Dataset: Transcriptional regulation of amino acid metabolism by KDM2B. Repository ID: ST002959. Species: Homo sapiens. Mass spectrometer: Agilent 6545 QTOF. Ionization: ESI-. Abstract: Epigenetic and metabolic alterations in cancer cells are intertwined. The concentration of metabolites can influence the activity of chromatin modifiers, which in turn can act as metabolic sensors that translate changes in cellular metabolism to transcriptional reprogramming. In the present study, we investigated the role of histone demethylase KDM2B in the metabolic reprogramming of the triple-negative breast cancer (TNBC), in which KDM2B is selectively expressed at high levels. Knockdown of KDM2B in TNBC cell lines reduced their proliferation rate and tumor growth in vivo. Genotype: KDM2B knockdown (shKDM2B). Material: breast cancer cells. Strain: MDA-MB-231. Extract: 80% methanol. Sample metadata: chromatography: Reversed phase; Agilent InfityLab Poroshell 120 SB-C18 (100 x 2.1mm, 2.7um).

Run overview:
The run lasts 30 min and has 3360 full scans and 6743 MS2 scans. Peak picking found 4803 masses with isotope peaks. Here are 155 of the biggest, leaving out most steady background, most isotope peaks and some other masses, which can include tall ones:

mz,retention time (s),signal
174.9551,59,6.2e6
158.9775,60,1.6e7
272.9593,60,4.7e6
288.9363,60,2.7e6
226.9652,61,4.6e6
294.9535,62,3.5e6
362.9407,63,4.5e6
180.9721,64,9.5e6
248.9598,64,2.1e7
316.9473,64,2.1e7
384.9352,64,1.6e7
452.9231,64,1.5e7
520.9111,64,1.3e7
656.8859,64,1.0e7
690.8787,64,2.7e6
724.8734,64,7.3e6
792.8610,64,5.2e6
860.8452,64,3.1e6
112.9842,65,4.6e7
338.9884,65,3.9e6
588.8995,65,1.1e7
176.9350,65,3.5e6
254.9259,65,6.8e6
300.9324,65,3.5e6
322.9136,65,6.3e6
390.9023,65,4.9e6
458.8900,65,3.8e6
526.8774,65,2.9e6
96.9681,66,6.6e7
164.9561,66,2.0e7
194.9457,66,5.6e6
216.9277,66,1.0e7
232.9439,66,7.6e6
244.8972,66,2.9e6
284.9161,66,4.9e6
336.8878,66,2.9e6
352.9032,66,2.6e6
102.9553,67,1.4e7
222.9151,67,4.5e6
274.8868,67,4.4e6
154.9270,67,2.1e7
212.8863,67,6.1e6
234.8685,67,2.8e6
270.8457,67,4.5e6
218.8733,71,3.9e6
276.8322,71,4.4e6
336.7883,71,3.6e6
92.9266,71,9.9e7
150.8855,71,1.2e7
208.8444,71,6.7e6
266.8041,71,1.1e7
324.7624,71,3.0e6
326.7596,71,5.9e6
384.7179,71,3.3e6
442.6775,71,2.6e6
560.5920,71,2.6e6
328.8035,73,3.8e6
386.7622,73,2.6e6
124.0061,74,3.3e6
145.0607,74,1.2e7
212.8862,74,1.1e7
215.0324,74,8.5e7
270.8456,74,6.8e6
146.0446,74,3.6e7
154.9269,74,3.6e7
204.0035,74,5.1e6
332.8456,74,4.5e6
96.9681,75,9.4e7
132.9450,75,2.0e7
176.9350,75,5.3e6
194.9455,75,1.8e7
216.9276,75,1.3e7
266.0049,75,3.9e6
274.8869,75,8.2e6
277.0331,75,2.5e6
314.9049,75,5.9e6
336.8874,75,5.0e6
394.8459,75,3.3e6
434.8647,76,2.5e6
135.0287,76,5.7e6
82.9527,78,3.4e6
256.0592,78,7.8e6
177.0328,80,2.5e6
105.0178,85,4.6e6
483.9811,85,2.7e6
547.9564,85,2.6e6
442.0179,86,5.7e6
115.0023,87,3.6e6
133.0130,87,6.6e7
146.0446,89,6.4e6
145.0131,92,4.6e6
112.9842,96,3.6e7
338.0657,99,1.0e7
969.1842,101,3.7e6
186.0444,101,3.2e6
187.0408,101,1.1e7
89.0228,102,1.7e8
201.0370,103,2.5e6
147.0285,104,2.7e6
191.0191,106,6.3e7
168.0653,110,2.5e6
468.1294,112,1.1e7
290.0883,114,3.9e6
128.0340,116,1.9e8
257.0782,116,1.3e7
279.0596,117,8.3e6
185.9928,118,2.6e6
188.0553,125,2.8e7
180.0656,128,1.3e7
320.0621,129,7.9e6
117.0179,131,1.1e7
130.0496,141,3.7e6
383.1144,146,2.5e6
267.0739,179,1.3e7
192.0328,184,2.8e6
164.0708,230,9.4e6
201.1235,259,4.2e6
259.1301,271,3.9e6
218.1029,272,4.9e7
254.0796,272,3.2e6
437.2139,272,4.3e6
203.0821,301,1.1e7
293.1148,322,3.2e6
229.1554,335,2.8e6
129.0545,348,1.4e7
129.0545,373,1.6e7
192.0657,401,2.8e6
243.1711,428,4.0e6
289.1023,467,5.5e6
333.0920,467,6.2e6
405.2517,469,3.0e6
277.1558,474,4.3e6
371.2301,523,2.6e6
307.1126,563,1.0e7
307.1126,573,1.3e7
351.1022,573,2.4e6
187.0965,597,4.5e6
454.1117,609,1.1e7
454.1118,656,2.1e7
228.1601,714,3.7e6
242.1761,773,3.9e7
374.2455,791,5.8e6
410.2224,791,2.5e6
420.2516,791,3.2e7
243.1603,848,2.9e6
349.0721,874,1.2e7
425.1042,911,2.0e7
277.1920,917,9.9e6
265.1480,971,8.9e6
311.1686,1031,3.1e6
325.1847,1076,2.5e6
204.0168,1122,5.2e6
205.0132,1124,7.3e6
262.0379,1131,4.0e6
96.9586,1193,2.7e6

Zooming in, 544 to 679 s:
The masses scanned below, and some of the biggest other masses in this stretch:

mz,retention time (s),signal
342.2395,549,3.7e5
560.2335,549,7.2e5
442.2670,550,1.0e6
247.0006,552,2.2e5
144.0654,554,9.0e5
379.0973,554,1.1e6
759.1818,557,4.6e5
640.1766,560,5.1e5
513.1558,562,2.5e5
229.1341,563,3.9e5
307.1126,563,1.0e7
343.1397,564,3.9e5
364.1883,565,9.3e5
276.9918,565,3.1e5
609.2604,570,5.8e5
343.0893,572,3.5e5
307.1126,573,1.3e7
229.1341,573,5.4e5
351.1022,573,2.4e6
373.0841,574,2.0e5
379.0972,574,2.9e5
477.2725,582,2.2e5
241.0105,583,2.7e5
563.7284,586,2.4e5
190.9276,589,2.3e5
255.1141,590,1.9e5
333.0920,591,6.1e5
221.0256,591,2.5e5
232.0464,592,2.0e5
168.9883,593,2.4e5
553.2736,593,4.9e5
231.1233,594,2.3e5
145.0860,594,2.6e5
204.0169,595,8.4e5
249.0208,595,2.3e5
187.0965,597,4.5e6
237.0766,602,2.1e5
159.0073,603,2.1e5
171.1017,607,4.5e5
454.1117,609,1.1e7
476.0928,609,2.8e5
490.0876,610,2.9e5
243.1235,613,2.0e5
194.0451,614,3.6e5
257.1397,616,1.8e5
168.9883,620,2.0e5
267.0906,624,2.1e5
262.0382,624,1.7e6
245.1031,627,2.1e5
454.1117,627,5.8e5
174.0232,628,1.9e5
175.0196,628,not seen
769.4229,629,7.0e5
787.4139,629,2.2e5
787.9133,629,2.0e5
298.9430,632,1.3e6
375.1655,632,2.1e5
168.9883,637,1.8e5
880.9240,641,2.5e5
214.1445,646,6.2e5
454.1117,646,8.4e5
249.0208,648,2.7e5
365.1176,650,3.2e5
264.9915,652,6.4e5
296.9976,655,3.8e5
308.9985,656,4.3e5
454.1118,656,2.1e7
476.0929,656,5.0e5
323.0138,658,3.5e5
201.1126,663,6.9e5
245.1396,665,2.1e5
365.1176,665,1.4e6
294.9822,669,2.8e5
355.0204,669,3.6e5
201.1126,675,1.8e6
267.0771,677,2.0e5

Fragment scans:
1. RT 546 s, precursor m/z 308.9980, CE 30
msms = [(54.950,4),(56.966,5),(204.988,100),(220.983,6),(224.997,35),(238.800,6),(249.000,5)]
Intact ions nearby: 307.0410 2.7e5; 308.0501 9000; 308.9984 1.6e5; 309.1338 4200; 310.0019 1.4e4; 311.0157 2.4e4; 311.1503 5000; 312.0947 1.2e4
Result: C7H5F7NaO4-; most likely C6H5F7O2 as [M-H+HCOONa]-. No structure assigned. Another ion of the same compound would help confirm this.
Peak assignments:
- 224.997: C5H3F6O3- (loss of C2H2FNaO)

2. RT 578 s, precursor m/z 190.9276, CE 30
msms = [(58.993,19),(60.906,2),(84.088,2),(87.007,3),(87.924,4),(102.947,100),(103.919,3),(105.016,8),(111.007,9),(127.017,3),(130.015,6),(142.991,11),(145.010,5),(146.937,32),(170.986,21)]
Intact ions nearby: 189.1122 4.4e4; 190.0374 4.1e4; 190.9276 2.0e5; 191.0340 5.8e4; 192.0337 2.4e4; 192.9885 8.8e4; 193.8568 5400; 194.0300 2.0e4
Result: Likely inorganic or metal-containing ion.

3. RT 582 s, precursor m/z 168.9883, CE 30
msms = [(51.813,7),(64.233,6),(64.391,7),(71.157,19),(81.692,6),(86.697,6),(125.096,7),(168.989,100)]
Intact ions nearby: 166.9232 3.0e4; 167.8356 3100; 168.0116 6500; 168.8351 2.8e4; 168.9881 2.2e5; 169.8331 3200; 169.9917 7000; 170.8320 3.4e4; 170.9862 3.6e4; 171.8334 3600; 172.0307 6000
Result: Likely inorganic or metal-containing ion. A better scan would help confirm this.

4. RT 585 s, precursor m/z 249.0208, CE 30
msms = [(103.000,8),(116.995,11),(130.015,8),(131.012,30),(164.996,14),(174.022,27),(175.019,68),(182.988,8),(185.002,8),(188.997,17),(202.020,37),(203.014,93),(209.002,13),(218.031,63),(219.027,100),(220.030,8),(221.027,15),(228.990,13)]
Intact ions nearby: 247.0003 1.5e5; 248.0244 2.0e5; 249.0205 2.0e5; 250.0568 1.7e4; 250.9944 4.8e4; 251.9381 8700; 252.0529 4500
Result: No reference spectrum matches. Formula: undetermined. Precursor loses CH2O2 to 203.014, C2H2O3 to 175.019.

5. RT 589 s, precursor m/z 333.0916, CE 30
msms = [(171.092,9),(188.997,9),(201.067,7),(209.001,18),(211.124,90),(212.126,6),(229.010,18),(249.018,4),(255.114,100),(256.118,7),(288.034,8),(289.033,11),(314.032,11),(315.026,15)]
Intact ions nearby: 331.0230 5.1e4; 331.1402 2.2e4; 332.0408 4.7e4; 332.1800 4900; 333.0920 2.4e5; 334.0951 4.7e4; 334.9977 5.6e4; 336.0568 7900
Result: Best ion formula, uncertain: C16H17N2O4S-. This spectrum alone may not be enough to confirm it.

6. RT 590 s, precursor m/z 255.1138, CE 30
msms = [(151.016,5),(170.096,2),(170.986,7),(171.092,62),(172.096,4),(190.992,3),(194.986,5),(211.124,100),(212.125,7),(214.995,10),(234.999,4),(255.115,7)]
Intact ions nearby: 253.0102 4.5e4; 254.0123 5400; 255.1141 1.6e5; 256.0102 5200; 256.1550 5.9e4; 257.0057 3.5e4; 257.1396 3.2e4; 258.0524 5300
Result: C15H15N2O2-; most likely C15H16N2O2 as [M-H]-. No structure assigned.

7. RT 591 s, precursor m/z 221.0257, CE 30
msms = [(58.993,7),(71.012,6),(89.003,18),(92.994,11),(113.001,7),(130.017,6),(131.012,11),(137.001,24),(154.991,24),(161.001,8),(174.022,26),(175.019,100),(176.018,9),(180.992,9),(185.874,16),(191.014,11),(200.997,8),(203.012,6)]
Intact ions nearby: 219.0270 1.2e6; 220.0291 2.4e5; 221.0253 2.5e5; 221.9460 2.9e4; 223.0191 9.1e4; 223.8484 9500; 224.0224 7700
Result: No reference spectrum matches. Formula: undetermined. Precursor loses CH2O to 191.014, CH2O2 to 175.019.

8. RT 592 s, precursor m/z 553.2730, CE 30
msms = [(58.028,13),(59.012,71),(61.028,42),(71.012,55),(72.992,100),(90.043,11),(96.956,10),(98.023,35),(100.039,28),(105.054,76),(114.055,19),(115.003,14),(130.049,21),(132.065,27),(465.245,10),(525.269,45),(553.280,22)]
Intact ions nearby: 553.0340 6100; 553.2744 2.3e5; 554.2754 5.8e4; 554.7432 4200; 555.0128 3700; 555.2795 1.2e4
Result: [M-H]- of C22H42N4O12; best candidate, uncertain: [N-]=[N+]=NCCOCCOCCOCCOCCOCCOCCOCCOCCNC(=O)COCC(=O)O.
Peak assignments:
- 61.028: C2H5O2-
- 72.992: C2HO3-
- 100.039: C4H6NO2-
- 105.054: C4H9O3-
- 114.055: C5H8NO2-
- 115.003: C4H3O4-
- 132.065: C5H10NO3-
Possible structures for C22H42N4O12 [M-H]- (probability):
- [N-]=[N+]=NCCOCCOCCOCCOCCOCCOCCOCCOCCNC(=O)COCC(=O)O: 0.64
- none of these: 0.36

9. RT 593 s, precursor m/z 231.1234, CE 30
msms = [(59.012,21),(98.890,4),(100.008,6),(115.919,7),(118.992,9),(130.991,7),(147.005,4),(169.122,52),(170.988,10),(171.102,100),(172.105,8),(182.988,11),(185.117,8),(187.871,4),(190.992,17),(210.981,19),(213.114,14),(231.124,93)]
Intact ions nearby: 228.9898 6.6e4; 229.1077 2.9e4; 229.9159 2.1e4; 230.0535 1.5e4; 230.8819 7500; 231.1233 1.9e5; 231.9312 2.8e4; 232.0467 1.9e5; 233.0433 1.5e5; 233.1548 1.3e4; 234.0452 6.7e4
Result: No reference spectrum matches. Formula: undetermined. Precursor loses C2H4O2 to 171.102.

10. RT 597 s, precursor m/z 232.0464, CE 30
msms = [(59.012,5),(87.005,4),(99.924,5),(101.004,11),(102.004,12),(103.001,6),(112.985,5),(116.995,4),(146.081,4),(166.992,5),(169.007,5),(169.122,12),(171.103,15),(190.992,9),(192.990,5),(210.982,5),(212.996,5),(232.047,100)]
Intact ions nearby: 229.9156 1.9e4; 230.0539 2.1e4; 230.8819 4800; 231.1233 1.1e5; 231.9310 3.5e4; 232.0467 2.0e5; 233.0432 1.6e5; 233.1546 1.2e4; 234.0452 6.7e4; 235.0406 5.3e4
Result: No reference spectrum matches. Formula: undetermined.

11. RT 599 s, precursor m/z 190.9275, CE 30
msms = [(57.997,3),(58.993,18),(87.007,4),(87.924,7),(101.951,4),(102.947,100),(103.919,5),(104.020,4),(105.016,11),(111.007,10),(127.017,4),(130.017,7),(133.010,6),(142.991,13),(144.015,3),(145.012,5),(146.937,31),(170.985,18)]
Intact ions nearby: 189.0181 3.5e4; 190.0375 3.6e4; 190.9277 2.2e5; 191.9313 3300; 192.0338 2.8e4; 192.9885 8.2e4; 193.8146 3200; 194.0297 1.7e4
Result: Likely inorganic or metal-containing ion.

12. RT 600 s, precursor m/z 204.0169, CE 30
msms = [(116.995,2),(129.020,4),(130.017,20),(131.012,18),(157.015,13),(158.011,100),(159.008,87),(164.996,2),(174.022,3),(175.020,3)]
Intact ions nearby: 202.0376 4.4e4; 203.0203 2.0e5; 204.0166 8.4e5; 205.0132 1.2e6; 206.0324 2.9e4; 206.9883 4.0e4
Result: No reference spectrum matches. Formula: undetermined. Precursor loses CH2O2 to 158.011, C2H2O3 to 130.017.

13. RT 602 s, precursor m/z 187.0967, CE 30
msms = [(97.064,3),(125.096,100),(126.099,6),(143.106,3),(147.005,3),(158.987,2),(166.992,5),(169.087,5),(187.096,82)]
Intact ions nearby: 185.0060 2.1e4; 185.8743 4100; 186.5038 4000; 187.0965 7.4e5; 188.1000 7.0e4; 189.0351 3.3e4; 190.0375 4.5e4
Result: C9H15O4-; most likely C9H16O4 as [M-H]-. No structure assigned.
Peak assignments:
- 125.096: C8H13O- (loss of CH2O3)
- 187.096: C9H15O4- (precursor)
Possible structures for C9H16O4 [M-H]- (probability):
- Azelaic acid, O=C(O)CCCCCCCC(=O)O: 0.32
- Aspinonene, CC(O)C=CC(O)(CO)C1OC1C: 0.03
- none of these: 0.65

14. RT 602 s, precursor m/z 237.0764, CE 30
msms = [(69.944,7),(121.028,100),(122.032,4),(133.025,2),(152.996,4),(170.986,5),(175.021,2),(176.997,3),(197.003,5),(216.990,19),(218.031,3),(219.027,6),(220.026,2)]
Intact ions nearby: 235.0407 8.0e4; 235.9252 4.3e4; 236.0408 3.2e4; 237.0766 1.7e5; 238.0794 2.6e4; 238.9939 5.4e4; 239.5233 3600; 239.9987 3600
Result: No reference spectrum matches. Formula candidates: C12H13O5- 0.77. The first would be C12H14O5 as [M-H]-.

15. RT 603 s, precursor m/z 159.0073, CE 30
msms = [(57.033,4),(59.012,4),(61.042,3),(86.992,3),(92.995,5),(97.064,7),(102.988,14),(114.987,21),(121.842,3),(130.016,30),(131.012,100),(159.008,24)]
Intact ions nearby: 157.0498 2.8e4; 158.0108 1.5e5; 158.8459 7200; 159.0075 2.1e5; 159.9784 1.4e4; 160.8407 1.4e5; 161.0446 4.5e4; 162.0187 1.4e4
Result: C9H3O3-; most likely C9H4O3 as [M-H]-. No structure assigned.

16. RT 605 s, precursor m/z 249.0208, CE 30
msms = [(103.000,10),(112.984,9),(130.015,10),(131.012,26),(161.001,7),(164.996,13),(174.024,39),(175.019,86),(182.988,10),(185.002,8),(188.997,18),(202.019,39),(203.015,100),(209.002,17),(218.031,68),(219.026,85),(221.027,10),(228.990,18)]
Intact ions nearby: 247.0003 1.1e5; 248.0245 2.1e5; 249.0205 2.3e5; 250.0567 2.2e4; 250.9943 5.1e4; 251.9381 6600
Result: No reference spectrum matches. Formula: undetermined. Precursor loses CH2O2 to 203.015, C2H2O3 to 175.019.

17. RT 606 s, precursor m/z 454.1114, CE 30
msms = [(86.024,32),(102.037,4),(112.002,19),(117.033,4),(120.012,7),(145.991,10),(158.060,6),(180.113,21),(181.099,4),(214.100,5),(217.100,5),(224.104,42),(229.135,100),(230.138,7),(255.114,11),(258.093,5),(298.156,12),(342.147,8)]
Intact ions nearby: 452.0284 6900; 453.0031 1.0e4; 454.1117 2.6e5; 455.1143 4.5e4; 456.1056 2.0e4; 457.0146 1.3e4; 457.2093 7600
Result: Best ion formula, uncertain: C19H24N3O6S2-.

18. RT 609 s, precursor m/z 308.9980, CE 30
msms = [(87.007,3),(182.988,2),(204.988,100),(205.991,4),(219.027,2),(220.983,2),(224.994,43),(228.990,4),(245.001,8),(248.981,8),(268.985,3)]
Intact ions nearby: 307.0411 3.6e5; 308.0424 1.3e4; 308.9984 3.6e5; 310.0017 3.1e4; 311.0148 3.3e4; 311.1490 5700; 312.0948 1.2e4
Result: C7H5F7NaO4-; most likely C6H5F7O2 as [M-H+HCOONa]-. No structure assigned. Another ion of the same compound would help confirm this.
Peak assignments:
- 224.994: C6H3F5NaO2- (loss of CH2F2O2)

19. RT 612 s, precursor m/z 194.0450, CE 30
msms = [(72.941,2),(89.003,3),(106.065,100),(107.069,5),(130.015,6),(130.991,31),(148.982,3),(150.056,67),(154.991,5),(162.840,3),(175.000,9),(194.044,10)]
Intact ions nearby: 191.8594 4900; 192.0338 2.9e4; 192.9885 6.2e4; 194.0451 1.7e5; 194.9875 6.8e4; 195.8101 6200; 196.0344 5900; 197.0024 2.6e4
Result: C9H8NO4-; most likely C9H9NO4 as [M-H]-. No structure assigned.
Peak assignments:
- 106.065: C7H8N- (loss of C2O4)
- 150.056: C8H8NO2- (loss of CO2)
- 194.044: C9H8NO4- (precursor)

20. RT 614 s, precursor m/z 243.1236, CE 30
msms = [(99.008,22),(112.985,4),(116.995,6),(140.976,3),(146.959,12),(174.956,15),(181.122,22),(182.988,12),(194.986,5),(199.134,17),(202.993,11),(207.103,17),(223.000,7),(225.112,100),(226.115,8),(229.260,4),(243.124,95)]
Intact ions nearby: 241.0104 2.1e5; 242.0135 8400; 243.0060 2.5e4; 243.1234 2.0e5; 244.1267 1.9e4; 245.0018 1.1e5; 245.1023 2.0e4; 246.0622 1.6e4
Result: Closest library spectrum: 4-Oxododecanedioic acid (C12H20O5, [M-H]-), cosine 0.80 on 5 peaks; too weak to name it. Formula candidates: C12H19O5- 0.91. The first would be C12H20O5 as [M-H]-. If C12H19O5-: assigned ions: 225.112 C12H17O4-, 181.122 C11H17O2-, 99.008 C4H3O3-. Precursor loses H2O to 225.112.

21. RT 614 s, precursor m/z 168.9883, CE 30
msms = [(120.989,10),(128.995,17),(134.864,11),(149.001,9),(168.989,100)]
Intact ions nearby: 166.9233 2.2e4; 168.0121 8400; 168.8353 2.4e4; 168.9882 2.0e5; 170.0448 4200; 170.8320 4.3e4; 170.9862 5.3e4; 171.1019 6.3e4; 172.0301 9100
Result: Likely inorganic or metal-containing ion. A better scan would help confirm this.

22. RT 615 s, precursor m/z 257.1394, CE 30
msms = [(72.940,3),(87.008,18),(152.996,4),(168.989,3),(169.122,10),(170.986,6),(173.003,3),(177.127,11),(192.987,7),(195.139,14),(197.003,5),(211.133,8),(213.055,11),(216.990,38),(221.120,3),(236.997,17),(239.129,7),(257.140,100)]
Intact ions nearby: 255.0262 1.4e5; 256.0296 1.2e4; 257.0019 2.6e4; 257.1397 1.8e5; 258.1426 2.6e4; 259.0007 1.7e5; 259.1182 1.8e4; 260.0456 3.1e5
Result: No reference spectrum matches. Formula: undetermined. Precursor loses CH2O2 to 211.133.

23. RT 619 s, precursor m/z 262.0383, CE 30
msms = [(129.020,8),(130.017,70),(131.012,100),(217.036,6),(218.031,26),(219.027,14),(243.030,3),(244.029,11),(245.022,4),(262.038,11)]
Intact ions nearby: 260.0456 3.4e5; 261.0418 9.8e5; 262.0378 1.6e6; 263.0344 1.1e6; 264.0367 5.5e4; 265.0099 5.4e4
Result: Likely metal adduct ion.

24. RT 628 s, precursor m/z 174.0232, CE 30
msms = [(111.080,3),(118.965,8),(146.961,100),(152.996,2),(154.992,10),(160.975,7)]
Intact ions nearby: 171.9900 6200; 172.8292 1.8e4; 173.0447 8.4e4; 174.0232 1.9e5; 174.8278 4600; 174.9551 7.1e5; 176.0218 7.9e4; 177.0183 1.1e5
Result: Likely inorganic or metal-containing ion.

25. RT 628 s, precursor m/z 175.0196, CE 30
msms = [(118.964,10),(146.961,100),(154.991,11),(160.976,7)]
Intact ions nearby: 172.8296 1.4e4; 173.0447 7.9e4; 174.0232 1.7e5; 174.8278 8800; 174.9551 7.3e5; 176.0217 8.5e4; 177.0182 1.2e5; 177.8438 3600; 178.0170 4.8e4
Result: Likely inorganic or metal-containing ion.

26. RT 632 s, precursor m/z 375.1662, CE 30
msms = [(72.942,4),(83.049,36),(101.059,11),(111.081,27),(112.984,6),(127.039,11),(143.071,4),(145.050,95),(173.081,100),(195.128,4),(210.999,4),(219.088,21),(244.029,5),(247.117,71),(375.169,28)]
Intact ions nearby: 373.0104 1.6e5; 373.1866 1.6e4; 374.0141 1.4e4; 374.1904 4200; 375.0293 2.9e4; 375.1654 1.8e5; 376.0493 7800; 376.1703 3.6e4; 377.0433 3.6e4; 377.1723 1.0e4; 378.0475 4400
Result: Ion formula C17H27O9-; adduct and structure open.
Peak assignments:
- 83.049: C5H7O-
- 101.059: C5H9O2-
- 111.081: C7H11O-
- 127.039: C6H7O3-
- 143.071: C7H11O3-
- 145.050: C6H9O4-
- 173.081: C8H13O4-
- 247.117: C11H19O6-

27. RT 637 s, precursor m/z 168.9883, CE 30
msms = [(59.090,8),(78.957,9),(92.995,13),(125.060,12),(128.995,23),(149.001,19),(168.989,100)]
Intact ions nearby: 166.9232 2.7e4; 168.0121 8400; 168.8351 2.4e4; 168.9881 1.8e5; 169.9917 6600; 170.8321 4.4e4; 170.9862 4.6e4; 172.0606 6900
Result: Likely inorganic or metal-containing ion. A better scan would help confirm this.

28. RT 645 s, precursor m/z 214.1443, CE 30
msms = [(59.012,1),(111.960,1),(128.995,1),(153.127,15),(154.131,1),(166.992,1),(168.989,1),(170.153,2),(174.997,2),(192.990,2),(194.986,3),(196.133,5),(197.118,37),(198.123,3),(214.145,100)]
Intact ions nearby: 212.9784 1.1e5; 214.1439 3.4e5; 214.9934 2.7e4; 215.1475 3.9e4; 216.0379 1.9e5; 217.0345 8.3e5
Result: Best ion formula, uncertain: C11H20NO3-.

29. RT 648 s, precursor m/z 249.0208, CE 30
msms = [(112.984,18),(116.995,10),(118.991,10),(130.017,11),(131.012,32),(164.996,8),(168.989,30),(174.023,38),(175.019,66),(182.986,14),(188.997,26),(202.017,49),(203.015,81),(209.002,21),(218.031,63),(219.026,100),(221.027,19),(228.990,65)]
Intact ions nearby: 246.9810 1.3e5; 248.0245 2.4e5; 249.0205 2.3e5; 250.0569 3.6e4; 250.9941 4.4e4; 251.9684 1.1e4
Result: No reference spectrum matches. Formula: undetermined. Precursor loses CH2O2 to 203.015, C2H2O3 to 175.019.

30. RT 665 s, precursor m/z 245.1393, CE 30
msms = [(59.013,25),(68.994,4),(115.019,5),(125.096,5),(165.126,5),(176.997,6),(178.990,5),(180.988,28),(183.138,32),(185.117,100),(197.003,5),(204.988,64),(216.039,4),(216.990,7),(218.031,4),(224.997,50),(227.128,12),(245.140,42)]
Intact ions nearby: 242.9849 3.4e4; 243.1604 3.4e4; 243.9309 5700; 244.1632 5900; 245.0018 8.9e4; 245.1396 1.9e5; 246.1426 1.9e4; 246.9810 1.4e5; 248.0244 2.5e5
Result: Ion formula C12H21O5-; adduct and structure open. Likely class: Hydroxy acids and derivatives.
Peak assignments:
- 59.013: C2H3O2-
- 125.096: C8H13O-
- 165.126: C11H17O- (loss of CH4O4)
- 183.138: C11H19O2- (loss of CH2O3)
- 185.117: C10H17O3- (loss of C2H4O2)
- 227.128: C12H19O4- (loss of H2O)
- 245.140: C12H21O5- (precursor)

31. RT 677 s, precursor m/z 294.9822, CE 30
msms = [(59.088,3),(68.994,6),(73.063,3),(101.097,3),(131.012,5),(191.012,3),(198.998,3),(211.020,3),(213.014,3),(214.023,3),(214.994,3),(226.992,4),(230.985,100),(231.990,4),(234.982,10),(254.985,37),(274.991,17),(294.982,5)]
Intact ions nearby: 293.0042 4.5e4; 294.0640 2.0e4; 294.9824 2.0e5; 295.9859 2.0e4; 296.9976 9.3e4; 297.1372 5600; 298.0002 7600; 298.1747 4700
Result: Likely inorganic or metal-containing ion.

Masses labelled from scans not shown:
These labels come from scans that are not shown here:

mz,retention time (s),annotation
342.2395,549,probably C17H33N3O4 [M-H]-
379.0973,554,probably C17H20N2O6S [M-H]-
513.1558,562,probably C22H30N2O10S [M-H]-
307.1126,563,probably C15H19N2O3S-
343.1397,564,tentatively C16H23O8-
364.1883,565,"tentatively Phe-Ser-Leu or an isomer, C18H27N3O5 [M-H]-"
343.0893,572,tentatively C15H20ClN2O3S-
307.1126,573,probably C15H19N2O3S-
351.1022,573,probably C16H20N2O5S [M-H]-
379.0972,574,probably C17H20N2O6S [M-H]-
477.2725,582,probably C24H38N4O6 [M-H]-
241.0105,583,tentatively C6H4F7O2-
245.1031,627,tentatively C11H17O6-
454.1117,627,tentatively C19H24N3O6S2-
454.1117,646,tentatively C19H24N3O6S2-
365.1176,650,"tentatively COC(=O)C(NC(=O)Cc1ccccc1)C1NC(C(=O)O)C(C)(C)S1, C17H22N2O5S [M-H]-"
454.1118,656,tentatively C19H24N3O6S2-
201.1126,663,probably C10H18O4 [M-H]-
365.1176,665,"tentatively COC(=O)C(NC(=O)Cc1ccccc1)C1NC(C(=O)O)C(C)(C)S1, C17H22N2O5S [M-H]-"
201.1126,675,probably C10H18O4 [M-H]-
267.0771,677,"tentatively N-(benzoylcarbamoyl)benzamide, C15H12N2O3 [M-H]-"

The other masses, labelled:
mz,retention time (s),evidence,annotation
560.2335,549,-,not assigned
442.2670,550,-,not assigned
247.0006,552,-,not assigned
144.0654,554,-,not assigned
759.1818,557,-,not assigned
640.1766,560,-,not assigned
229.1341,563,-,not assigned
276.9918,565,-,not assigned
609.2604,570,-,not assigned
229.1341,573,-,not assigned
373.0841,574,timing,probably [M+Na-2H]- of the molecule that gives 351.1022 (C16H20N2O5S)
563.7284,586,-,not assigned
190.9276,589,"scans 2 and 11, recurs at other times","probably an inorganic or metal-containing ion (perhaps background, or a peak's tail)"
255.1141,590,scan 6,probably C15H16N2O2 [M-H]-
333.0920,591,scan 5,tentatively C16H17N2O4S-
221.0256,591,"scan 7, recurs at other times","not assigned (perhaps background, or a peak's tail)"
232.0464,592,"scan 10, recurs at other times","not assigned (perhaps background, or a peak's tail)"
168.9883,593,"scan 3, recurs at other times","probably an inorganic or metal-containing ion (perhaps background, or a peak's tail)"
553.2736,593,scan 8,"tentatively [N-]=[N+]=NCCOCCOCCOCCOCCOCCOCCOCCOCCNC(=O)COCC(=O)O, C22H42N4O12 [M-H]-, usually a lab contaminant"
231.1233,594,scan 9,not assigned
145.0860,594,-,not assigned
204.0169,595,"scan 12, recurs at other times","not assigned (perhaps background, or a peak's tail)"
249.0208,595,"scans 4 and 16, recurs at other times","not assigned (perhaps background, or a peak's tail)"
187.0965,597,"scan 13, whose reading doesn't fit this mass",not assigned
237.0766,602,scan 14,not assigned
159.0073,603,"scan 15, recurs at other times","probably C9H4O3 [M-H]- (perhaps background, or a peak's tail)"
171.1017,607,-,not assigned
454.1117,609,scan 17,"tentatively C19H24N3O6S2-, which with 490.0876 and 476.0928 fits [M-H]- of C19H25N3O6S2"
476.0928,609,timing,probably [M+Na-2H]- of the molecule that gives 454.1117 (tentatively C19H25N3O6S2)
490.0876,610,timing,probably [M+Cl]- of the molecule that gives 454.1117 (tentatively C19H25N3O6S2)
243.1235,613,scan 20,not assigned
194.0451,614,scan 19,probably C9H9NO4 [M-H]-
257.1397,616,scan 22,not assigned
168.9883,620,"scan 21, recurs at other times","probably an inorganic or metal-containing ion (perhaps background, or a peak's tail)"
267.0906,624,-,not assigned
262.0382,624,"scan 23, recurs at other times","probably a metal adduct ion (perhaps background, or a peak's tail)"
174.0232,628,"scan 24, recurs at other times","probably an inorganic or metal-containing ion (perhaps background, or a peak's tail)"
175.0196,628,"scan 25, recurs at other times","probably an inorganic or metal-containing ion (not in the survey scan, so doubtful) (perhaps background, or a peak's tail)"
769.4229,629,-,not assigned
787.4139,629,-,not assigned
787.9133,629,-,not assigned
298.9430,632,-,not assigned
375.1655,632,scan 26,C17H27O9-
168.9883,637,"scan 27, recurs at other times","probably an inorganic or metal-containing ion (perhaps background, or a peak's tail)"
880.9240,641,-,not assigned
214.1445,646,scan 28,tentatively C11H20NO3-
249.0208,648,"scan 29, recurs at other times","not assigned (perhaps background, or a peak's tail)"
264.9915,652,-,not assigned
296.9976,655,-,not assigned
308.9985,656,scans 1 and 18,probably C6H5F7O2 [M-H+HCOONa]-
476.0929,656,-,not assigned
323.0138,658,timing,probably [M-H+CH3COONa]- of the molecule that gives 308.9985 (C6H5F7O2)
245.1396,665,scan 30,C12H21O5-
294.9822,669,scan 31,probably an inorganic or metal-containing ion
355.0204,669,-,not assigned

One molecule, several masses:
- At 573 s, 2 masses probably come from one molecule, C16H20N2O5S: 351.1022 [M-H]- and 373.0841 [M+Na-2H]-.
- At 609 s, 3 masses probably come from one molecule, C19H25N3O6S2: 454.1117 [M-H]-, 490.0876 [M+Cl]- and 476.0928 [M+Na-2H]-.
- At 656 s, 2 masses probably come from one molecule, C6H5F7O2: 308.9985 [M-H+HCOONa]- and 323.0138 [M-H+CH3COONa]-.